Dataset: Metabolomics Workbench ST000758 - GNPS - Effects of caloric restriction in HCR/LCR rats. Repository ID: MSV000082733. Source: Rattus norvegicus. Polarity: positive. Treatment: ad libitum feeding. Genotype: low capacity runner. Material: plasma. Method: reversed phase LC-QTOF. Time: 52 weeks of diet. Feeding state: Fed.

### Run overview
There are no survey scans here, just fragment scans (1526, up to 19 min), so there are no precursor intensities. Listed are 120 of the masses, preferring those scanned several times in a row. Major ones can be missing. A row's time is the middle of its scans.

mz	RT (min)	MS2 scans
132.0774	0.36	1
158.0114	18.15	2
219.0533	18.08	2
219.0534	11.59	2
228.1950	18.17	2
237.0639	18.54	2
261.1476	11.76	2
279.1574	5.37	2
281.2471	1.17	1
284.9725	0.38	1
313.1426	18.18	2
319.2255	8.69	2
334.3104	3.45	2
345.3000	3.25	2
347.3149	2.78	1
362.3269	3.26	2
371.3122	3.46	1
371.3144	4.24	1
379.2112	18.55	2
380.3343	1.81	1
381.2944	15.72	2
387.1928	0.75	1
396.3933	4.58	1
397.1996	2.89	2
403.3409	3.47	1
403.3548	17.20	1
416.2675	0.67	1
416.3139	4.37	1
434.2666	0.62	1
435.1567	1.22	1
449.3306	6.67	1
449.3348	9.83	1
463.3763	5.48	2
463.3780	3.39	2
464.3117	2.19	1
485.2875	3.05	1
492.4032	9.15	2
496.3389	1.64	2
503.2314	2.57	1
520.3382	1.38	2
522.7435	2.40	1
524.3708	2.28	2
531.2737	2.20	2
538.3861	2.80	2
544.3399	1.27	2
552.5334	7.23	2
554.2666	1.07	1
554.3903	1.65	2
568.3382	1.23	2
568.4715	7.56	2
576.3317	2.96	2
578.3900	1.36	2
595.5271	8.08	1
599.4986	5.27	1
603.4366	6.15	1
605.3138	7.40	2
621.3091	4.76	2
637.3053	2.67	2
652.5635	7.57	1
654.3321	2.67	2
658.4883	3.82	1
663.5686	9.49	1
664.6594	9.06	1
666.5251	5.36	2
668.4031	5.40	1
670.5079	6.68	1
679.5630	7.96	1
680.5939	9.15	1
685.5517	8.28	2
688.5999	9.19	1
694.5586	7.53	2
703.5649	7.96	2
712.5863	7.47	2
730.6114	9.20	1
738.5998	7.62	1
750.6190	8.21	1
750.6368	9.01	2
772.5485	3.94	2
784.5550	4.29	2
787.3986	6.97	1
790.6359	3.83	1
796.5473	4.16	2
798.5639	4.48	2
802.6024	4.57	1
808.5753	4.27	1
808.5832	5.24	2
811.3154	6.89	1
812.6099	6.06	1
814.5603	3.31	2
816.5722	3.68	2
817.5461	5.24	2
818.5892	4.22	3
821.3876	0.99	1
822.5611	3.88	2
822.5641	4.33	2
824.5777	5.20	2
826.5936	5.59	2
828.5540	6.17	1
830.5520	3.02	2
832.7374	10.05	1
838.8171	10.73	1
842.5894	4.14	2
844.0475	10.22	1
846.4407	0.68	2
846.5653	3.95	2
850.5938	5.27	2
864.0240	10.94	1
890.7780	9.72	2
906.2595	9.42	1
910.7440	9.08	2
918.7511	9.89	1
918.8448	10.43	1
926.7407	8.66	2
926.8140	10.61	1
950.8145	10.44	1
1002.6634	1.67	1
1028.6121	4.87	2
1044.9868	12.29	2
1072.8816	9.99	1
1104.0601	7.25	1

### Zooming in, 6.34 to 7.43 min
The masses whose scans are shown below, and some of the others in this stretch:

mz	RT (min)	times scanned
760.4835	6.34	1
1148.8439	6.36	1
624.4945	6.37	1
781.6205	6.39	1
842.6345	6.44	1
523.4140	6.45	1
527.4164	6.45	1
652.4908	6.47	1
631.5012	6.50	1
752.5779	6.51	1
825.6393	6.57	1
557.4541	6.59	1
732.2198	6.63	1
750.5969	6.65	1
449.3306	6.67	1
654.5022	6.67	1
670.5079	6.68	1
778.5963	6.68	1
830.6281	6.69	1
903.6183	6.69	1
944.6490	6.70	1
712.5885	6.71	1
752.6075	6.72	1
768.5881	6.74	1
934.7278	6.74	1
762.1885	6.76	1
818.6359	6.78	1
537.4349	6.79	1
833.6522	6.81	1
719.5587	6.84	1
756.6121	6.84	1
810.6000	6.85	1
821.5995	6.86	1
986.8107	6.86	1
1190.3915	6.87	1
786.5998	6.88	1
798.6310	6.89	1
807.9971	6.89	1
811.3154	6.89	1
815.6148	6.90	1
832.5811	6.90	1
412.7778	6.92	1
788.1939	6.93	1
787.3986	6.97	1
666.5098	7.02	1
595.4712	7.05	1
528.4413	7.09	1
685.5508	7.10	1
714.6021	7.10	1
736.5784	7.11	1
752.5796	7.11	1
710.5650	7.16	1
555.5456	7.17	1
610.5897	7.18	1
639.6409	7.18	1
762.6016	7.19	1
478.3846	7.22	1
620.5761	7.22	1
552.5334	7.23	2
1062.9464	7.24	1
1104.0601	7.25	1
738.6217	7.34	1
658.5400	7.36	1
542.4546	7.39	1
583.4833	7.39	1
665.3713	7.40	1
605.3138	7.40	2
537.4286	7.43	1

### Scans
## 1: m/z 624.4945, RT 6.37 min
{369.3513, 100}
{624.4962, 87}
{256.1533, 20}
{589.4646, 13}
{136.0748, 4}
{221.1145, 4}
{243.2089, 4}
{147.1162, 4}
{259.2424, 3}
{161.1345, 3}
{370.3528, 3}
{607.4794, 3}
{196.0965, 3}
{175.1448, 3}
Ion C40H66NO4+, likely [M+NH4]+ of C40H62O4; structure open. Class: Steroids and steroid derivatives.
Ranked candidates for C40H62O4 [M+NH4]+: CC(C)CCCC(C)C1CCC2C3CC=C4CC(OC(=O)CCCCOC(=O)C5CC6C=CC5C6)CCC4(C)C3CCC12C (0.11) | none of these (0.89)
Annotated peaks: m/z 624.4962 precursor | m/z 589.4646 C40H61O3+ loss of H2O + NH3 | m/z 369.3513 C27H45+ | m/z 256.1533 C13H22NO4+

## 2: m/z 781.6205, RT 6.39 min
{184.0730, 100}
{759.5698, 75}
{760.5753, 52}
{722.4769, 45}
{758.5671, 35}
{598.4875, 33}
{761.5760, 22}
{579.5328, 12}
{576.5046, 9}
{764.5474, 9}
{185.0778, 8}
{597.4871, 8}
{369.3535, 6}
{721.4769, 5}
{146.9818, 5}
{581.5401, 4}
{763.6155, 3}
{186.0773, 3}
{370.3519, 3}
A weak lead: SM 40:4;O2, C45H85N2O6P, [M+H]+.

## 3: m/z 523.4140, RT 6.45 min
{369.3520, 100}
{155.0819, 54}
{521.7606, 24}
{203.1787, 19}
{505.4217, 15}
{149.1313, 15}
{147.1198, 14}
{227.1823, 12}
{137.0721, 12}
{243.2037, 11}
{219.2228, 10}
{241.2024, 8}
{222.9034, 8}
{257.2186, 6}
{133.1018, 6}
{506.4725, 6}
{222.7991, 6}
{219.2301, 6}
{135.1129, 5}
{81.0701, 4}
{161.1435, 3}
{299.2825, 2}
Small ions: 135.1129 C5H15N2O2+, 133.1018 C10H13+.

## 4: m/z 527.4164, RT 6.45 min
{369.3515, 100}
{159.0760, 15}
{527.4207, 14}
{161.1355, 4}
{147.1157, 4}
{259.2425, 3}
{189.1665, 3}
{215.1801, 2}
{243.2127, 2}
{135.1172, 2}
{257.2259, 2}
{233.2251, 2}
Best ion formula, uncertain: C33H55N2O3+.
Annotated peaks: m/z 527.4207 precursor | m/z 369.3515 C27H45+ | m/z 159.0760 C6H11N2O3+

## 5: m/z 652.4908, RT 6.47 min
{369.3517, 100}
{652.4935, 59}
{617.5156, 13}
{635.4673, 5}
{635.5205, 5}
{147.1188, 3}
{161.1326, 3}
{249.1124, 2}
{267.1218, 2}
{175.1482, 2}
Ion C41H66NO5+, likely [M+NH4]+ of C41H62O5; structure open. Class: Steroids and steroid derivatives.
Annotated peaks: m/z 652.4935 precursor | m/z 635.4673 C41H63O5+ loss of NH3 | m/z 369.3517 C27H45+

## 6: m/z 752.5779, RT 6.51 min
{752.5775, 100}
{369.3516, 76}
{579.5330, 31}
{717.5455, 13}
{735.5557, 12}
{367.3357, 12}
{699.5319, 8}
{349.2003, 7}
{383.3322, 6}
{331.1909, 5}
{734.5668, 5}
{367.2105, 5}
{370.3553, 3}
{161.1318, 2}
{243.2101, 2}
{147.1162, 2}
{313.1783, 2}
Tentative formulas, best first: C40H83NO9P+, score 0.85. Top candidate: [M+H]+ of C40H82NO9P. Under C40H83NO9P+: fragments: 735.5557 C40H80O9P+, 734.5668 C40H81NO8P+, 717.5455 C40H78O8P+, 699.5319 C40H76O7P+, 579.5330 C37H71O4+, 383.3322 C27H43O+, 369.3516 C27H45+, 367.3357 C27H43+, 367.2105 C20H31O6+, 349.2003 C20H29O5+, 331.1909 C20H27O4+. Neutral losses: NH3 to 735.5557, H2O + NH3 to 717.5455.

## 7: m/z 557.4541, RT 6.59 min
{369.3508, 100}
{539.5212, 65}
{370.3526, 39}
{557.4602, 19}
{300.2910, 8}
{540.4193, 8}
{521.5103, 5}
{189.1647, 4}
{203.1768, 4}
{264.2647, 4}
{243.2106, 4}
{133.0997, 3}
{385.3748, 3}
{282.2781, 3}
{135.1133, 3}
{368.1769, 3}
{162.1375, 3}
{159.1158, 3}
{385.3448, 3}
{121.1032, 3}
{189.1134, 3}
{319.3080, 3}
Best ion formula, uncertain: C36H61O4+.

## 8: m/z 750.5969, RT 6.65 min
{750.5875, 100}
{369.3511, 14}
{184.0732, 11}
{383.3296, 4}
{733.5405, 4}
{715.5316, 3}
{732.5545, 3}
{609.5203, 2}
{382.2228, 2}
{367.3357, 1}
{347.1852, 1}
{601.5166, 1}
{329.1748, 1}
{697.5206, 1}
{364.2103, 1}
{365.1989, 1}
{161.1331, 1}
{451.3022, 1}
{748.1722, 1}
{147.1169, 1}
Tentative formulas, best first: C41H85NO8P+, score 0.43.

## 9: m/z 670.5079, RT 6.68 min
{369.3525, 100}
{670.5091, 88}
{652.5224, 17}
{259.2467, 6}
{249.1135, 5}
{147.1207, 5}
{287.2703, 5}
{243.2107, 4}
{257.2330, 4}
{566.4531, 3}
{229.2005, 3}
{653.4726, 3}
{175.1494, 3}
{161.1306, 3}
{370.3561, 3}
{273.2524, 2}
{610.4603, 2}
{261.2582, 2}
Best ion formula, uncertain: C34H72NO11+. This spectrum alone may not be enough to confirm it.

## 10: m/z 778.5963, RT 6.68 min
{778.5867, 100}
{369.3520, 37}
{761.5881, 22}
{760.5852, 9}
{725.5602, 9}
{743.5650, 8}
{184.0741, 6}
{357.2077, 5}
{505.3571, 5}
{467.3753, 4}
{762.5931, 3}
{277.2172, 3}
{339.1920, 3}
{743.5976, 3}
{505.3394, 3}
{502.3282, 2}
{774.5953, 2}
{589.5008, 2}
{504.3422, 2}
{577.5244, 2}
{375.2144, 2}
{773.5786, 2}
Neutral losses: H2O to 760.5852, H2O + NH3 to 743.5650.

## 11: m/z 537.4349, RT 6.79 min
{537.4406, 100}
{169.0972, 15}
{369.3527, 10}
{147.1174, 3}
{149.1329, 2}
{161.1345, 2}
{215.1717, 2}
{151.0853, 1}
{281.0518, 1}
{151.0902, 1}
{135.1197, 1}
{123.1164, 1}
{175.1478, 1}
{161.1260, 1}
Small ions: 149.1329 C11H17+, 147.1174 C11H15+.

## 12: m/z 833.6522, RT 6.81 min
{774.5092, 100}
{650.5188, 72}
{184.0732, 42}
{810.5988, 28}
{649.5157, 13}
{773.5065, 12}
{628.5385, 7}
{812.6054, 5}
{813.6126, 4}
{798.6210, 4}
Best ion formula, uncertain: C49H90N2O6P+.

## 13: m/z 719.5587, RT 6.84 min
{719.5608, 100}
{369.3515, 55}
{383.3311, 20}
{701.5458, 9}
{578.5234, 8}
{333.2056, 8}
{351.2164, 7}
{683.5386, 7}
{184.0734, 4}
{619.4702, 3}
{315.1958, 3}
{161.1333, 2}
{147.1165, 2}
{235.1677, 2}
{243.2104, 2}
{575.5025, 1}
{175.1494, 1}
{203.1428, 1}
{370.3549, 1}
Ion C47H75O5+, likely [M+H]+ of C47H74O5; structure open.
Annotated peaks: m/z 719.5608 precursor | m/z 683.5386 C47H71O3+ loss of 2 H2O | m/z 619.4702 C41H63O4+ | m/z 383.3311 C27H43O+ | m/z 369.3515 C27H45+ | m/z 351.2164 C20H31O5+ | m/z 333.2056 C20H29O4+ | m/z 315.1958 C20H27O3+ | m/z 161.1333 C12H17+

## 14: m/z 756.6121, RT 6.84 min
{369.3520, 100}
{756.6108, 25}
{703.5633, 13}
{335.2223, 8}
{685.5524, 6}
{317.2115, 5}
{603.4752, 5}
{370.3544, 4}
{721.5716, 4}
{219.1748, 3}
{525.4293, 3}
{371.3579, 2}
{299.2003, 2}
Tentatively CCCCCC(O)C=CC1C(O)CC(O)C1CC(=O)CCCCC(=O)OC1CCC2(C)C(=CCC3C2CCC2(C)C(C(C)CCCC(C)C)CCC32)C1 (C47H78O6, [M+NH4]+). Class: Steroids and steroid derivatives.
Ranked candidates for C47H78O6 [M+NH4]+: CCCCCC(O)C=CC1C(O)CC(O)C1CC(=O)CCCCC(=O)OC1CCC2(C)C(=CCC3C2CCC2(C)C(C(C)CCCC(C)C)CCC32)C1 (0.56) | CCCCCC(O)C=CC1OC(O)CC(O)C1CC=CCCCC(=O)OC1CCC2(C)C(=CCC3C2CCC2(C)C(C(C)CCCC(C)C)CCC32)C1 (0.25) | none of these (0.19)
Annotated peaks: m/z 756.6108 precursor | m/z 703.5633 C47H75O4+ loss of 2 H2O + NH3 | m/z 685.5524 C47H73O3+ | m/z 369.3520 C27H45+ | m/z 335.2223 C20H31O4+ | m/z 317.2115 C20H29O3+

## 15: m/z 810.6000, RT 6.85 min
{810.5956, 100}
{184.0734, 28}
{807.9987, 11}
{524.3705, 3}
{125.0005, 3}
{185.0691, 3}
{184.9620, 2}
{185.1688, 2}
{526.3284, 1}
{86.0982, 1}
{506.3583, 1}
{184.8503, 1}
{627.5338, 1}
phosphatidylcholine; PC 38:4; C46H84NO8P; [M+H]+. Sum composition; the individual chains are not resolved.
Annotated peaks: m/z 810.5956 precursor | m/z 526.3284 C28H49NO6P+ | m/z 524.3705 C26H55NO7P+ | m/z 506.3583 C26H53NO6P+ | m/z 185.0691 C8H11NO4+• | m/z 184.0734 C5H15NO4P+ | m/z 125.0005 C2H6O4P+

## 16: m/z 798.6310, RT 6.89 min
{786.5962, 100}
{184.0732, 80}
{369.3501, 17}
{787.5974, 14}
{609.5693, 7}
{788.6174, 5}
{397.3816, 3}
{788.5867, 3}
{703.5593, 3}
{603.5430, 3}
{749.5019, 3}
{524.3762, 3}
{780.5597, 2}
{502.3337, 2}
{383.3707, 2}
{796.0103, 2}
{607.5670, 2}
ether phosphatidylcholine; PC O-38:3; C46H88NO7P; [M+H]+.
Annotated peaks: m/z 369.3501 C27H45+ | m/z 184.0732 C5H15NO4P+

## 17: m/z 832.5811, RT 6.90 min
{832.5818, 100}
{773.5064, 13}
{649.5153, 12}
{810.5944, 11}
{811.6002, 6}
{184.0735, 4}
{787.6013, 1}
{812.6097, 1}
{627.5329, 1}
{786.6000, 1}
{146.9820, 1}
Comes out with scan 15, and together they fit one molecule, C46H84NO8P, as [M+H]+ there and [M+Na]+ here. So this ion is probably C46H84NNaO8P+.
Annotated peaks: m/z 832.5818 precursor | m/z 773.5064 C43H75NaO8P+ loss of C3H9N

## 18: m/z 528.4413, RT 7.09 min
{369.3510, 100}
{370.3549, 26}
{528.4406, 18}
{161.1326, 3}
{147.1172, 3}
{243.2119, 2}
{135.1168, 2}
Best ion formula, uncertain: C34H58NO3+.
Annotated peaks: m/z 528.4406 precursor | m/z 369.3510 C27H45+

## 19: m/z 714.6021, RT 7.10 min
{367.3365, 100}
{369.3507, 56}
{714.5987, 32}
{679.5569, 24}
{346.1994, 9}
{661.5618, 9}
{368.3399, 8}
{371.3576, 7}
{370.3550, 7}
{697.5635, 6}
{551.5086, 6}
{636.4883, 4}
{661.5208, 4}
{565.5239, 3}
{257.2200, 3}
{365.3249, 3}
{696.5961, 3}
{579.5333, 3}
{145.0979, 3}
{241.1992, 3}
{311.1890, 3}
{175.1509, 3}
Best ion formula, uncertain: C45H80NO5+. Class: Steroids and steroid derivatives.
Annotated peaks: m/z 714.5987 precursor | m/z 369.3507 C27H45+ | m/z 367.3365 C27H43+

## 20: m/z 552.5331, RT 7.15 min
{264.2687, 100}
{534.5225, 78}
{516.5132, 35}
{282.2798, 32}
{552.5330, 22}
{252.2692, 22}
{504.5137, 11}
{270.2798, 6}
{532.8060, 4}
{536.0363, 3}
Fragments are those of a ceramide. Mass fits Cer 18:1;O2/17:0, C35H69NO3, as [M+H]+. Double-bond positions are not determined.
Annotated peaks: m/z 552.5330 precursor | m/z 534.5225 C35H68NO2+ loss of H2O | m/z 516.5132 C35H66NO+ loss of 2 H2O | m/z 504.5137 C34H66NO+ loss of CH4O2 | m/z 282.2798 C18H36NO+ | m/z 270.2798 C17H36NO+ | m/z 264.2687 C18H34N+ | m/z 252.2692 C17H34N+

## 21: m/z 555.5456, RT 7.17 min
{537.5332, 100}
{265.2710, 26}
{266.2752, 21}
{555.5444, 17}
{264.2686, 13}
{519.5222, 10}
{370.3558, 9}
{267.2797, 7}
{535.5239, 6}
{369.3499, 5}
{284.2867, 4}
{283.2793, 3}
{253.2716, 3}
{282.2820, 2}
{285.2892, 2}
Tentative formulas, best first: C34H71N2O3+, score 0.91. Top candidate: [M+H]+ of C34H70N2O3. Under C34H71N2O3+: assigned ions: 537.5332 C34H69N2O2+, 519.5222 C34H67N2O+, 369.3499 C22H45N2O2+, 264.2686 C18H34N+.

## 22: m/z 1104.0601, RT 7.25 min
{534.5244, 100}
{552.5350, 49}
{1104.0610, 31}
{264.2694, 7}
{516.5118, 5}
Elutes with scan 20, and together they fit one molecule, C35H69NO3, as [M+H]+ there and [2M+H]+ here. So this ion is probably C70H139N2O6+.

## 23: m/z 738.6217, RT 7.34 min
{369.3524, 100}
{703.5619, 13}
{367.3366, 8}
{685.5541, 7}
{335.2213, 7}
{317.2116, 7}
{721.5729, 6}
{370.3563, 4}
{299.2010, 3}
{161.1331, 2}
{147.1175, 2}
Tentative formulas, best first: C44H84NO7+, score 0.28.

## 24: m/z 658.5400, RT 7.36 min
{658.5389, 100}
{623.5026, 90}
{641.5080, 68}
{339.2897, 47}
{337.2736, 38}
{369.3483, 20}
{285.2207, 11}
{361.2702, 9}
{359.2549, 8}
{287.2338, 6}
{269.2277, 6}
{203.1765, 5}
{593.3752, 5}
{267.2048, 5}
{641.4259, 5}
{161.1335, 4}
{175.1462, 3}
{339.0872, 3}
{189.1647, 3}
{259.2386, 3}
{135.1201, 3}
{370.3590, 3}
Best ion formula, uncertain: C41H72NO5+.
Annotated peaks: m/z 658.5389 precursor | m/z 623.5026 C41H67O4+ loss of H2O + NH3 | m/z 339.2897 C21H39O3+ | m/z 337.2736 C21H37O3+ | m/z 285.2207 C20H29O+ | m/z 269.2277 C20H29+ | m/z 161.1335 C12H17+

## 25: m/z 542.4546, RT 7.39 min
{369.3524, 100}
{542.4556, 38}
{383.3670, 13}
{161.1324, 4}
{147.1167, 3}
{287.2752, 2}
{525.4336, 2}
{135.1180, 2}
Best ion formula, uncertain: C35H60NO3+.
Annotated peaks: m/z 542.4556 precursor | m/z 383.3670 C28H47+ | m/z 369.3524 C27H45+ | m/z 161.1324 C12H17+

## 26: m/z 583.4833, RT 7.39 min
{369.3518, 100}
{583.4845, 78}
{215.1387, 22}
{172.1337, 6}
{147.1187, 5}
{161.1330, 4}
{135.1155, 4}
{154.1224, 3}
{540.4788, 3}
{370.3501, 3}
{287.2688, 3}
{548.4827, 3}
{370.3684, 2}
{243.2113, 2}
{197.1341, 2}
Best ion formula, uncertain: C37H63N2O3+. This ion alone may not settle the call.
Annotated peaks: m/z 583.4845 precursor | m/z 369.3518 C27H45+ | m/z 215.1387 C10H19N2O3+ | m/z 172.1337 C9H18NO2+ | m/z 161.1330 C12H17+

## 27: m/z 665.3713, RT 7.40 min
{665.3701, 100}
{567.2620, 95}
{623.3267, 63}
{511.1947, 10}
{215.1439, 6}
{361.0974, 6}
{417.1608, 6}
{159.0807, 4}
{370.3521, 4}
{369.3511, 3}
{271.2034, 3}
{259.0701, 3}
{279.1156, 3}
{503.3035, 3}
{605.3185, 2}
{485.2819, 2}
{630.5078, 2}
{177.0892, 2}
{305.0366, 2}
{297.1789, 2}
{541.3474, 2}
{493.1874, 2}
Ion C38H46FN8O2+; neutral C38H45FN8O2, RDBE 20; structure open.
Annotated peaks: m/z 665.3701 precursor | m/z 623.3267 C35H40FN8O2+ loss of C3H6 | m/z 567.2620 C31H32FN8O2+ loss of C7H14 | m/z 159.0807 C11H11O+

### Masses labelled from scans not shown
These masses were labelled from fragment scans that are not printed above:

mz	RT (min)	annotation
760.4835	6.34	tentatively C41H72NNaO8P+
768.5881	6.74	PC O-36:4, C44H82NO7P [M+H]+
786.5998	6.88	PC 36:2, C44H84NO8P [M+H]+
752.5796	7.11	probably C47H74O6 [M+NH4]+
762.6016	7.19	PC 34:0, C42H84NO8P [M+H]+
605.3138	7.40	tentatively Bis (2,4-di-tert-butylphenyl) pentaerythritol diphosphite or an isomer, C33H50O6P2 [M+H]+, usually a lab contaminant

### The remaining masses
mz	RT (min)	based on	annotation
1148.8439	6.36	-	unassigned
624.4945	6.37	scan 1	probably C40H62O4 [M+NH4]+
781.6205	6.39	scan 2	tentatively SM 40:4;O2, C45H85N2O6P [M+H]+
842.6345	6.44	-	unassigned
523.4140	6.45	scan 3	unassigned
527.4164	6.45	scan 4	tentatively C33H55N2O3+
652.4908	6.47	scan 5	probably C41H62O5 [M+NH4]+
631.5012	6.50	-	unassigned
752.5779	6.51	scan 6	unassigned
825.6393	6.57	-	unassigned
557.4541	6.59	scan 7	tentatively C36H61O4+
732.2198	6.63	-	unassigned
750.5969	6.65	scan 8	unassigned
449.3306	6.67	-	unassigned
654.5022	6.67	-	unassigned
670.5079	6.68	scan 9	tentatively C34H72NO11+
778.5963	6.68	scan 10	unassigned
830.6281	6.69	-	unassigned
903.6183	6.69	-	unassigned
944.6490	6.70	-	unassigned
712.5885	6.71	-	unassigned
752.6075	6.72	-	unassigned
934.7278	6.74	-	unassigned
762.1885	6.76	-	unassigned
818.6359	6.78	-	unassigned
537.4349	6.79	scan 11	unassigned
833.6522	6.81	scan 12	tentatively C49H90N2O6P+
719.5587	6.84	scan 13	probably C47H74O5 [M+H]+
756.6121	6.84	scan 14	tentatively CCCCCC(O)C=CC1C(O)CC(O)C1CC(=O)CCCCC(=O)OC1CCC2(C)C(=CCC3C2CCC2(C)C(C(C)CCCC(C)C)CCC32)C1, C47H78O6 [M+NH4]+
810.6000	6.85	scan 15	PC 38:4, C46H84NO8P [M+H]+
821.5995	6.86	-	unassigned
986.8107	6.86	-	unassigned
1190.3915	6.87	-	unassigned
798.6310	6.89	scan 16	PC O-38:3, C46H88NO7P [M+H]+
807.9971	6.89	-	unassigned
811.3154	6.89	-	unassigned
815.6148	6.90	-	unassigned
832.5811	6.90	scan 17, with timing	probably [M+Na]+ of the molecule that gives 810.6000 (PC 38:4)
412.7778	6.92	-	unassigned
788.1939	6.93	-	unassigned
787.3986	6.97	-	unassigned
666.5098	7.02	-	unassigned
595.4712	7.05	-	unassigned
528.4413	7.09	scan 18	tentatively C34H58NO3+
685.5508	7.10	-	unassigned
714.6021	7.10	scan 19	tentatively C45H80NO5+
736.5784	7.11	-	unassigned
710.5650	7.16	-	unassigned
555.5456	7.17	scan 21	unassigned
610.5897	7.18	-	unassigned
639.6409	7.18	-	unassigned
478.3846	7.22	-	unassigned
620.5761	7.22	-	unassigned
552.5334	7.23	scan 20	Cer 18:1;O2/17:0, C35H69NO3 [M+H]+
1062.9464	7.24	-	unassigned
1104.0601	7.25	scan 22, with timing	probably [2M+H]+ of the molecule that gives 552.5334 (Cer 18:1;O2/17:0)
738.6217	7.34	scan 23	unassigned
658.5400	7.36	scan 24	tentatively C41H72NO5+
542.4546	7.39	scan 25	tentatively C35H60NO3+
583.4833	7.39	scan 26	tentatively C37H63N2O3+
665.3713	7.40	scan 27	C38H46FN8O2+
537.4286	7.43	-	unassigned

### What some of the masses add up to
- At 6.85 min, 2 masses probably come from one molecule, PC 38:4 (C46H84NO8P): 810.6000 [M+H]+ and 832.5811 [M+Na]+.
- At 7.23 min, 2 masses probably come from one molecule, Cer 18:1;O2/17:0 (C35H69NO3): 552.5334 [M+H]+ and 1104.0601 [2M+H]+.